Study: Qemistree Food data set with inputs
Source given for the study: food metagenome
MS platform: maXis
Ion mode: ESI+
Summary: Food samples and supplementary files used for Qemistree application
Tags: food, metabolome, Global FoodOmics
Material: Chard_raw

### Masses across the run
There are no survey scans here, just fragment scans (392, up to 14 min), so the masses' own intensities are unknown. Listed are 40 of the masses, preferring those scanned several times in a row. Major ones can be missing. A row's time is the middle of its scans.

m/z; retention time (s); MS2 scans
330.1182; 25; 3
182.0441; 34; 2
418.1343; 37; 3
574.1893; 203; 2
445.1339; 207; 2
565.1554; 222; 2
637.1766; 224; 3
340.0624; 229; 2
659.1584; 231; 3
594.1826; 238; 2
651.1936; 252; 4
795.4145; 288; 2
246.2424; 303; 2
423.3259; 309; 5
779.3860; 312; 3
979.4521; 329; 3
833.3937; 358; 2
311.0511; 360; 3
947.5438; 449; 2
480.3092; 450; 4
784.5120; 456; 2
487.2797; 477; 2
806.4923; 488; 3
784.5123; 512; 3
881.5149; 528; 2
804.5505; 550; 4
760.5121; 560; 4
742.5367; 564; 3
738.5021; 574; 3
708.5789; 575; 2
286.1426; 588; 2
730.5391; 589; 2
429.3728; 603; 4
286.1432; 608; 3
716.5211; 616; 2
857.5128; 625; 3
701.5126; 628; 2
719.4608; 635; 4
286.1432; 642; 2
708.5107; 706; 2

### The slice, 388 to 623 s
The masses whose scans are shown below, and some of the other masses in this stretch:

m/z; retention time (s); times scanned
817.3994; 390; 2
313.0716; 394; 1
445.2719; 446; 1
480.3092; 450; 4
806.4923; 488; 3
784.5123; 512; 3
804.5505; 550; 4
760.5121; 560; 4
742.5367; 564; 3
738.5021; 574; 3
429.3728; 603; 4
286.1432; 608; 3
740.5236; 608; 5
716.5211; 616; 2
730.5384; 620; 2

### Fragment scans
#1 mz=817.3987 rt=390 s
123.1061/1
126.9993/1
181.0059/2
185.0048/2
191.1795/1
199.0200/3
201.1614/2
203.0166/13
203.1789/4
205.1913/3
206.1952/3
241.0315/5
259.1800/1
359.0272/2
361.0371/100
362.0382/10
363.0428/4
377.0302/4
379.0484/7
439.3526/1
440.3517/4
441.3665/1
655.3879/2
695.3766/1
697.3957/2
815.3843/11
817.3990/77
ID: [M+Na]+ of C41H62O15; probably Betavulgaroside IV, CC1(C)CCC2(C(=O)O)CCC3(C)C(=CCC4C5(C)CCC(OC6OC(C(=O)O)C(O)C(OC(OCC(=O)O)C(O)C(=O)O)C6O)C(C)(C)C5CCC43C)C2C1 or a near isomer.

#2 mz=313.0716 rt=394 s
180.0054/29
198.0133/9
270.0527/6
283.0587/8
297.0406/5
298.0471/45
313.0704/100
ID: [M+H]+ of C17H12O6; a weak lead is Betavulgarin, COc1c2c(cc3occ(-c4ccccc4O)c(=O)c13)OCO2 or something close to it.
Structure candidates for C17H12O6 [M+H]+, most likely first: Betavulgarin, COc1c2c(cc3occ(-c4ccccc4O)c(=O)c13)OCO2, p=0.28 | not listed, p=0.72
Peak assignments: 313.0704 C17H13O6+ (precursor) | 298.0471 C16H10O6+• | 283.0587 C16H11O5+ (loss of CH2O) | 270.0527 C15H10O5+•

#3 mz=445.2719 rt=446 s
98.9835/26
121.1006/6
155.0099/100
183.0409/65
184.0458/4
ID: Fragments with one fitting formula: 121.1006 C9H13+. Tentative formulas, best first: C23H42O6P+ 0.44. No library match.

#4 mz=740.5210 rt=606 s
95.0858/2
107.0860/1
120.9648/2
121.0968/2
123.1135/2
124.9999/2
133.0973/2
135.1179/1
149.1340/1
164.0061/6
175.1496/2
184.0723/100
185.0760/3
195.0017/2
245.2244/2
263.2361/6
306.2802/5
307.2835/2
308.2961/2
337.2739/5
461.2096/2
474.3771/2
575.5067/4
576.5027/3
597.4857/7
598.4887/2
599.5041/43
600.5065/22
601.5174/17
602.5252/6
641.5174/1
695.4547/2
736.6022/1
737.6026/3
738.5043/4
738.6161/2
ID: Composition C41H75NO8P+; not identified further. Class: Glycerophospholipids.
Peak assignments: 601.5174 C39H69O4+ (loss of C2H6NO4P) | 600.5065 C35H71NO4P+ (loss of C6H4O4) | 599.5041 C39H67O4+ (loss of C2H8NO4P) | 337.2739 C21H37O3+ | 263.2361 C18H31O+ | 184.0723 C5H15NO4P+

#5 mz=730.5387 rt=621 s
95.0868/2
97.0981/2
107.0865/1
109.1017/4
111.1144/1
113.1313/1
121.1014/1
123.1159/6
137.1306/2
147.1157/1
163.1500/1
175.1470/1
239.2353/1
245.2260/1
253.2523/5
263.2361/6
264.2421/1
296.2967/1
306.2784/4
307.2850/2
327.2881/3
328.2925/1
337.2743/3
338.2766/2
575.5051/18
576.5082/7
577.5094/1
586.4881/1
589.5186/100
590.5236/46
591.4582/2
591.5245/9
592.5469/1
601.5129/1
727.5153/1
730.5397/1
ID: phosphatidylethanolamine; PE 35:2; C40H76NO8P; [M+H]+.
Peak assignments: 730.5397 C40H77NO8P+ (precursor) | 589.5186 C38H69O4+ (loss of C2H8NO4P) | 263.2361 C18H31O+ | 253.2523 C17H33O+ | 123.1159 C9H15+

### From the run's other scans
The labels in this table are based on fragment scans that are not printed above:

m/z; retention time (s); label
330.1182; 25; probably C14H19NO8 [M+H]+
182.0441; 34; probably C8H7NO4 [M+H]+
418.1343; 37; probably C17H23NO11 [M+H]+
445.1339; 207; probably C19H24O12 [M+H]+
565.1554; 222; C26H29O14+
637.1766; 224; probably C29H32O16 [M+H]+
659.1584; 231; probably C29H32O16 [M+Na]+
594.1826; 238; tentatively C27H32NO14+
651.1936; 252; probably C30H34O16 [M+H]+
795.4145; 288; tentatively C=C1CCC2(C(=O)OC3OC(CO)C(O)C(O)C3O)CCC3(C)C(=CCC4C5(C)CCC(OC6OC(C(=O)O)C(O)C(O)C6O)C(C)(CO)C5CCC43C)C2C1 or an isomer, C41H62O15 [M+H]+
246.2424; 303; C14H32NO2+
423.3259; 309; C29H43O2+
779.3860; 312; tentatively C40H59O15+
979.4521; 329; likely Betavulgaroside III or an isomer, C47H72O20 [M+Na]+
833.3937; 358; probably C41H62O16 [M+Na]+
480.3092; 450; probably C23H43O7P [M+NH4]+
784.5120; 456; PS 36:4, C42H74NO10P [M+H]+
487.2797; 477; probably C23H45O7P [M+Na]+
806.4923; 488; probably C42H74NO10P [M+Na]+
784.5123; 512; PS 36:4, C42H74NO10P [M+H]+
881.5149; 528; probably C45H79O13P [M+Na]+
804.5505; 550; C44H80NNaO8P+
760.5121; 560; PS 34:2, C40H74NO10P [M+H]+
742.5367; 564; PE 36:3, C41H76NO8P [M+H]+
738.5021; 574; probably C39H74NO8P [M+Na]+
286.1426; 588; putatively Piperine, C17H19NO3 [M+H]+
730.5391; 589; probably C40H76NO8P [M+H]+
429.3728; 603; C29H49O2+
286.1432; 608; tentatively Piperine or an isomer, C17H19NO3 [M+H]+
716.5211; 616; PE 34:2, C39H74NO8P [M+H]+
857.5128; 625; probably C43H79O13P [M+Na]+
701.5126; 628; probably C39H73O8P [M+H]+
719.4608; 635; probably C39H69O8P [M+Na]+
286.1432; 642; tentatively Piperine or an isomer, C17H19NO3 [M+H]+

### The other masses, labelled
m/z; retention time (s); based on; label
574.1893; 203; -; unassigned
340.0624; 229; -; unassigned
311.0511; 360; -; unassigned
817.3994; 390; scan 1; likely Betavulgaroside IV or an isomer, C41H62O15 [M+Na]+
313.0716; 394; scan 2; tentatively Betavulgarin or an isomer, C17H12O6 [M+H]+
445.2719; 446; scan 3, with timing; probably [M+H-H2O]+ of the molecule that gives 480.3092 (C23H43O7P)
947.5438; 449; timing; probably [2M+Na]+ of the molecule that gives 480.3092 (C23H43O7P)
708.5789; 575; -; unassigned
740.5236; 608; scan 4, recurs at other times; C41H75NO8P+ (perhaps background, or a peak's tail)
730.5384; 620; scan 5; PE 35:2, C40H76NO8P [M+H]+
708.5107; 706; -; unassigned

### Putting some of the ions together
- At 450 s, 3 masses probably come from one molecule, C23H43O7P: 480.3092 [M+NH4]+, 445.2719 [M+H-H2O]+ and 947.5438 [2M+Na]+.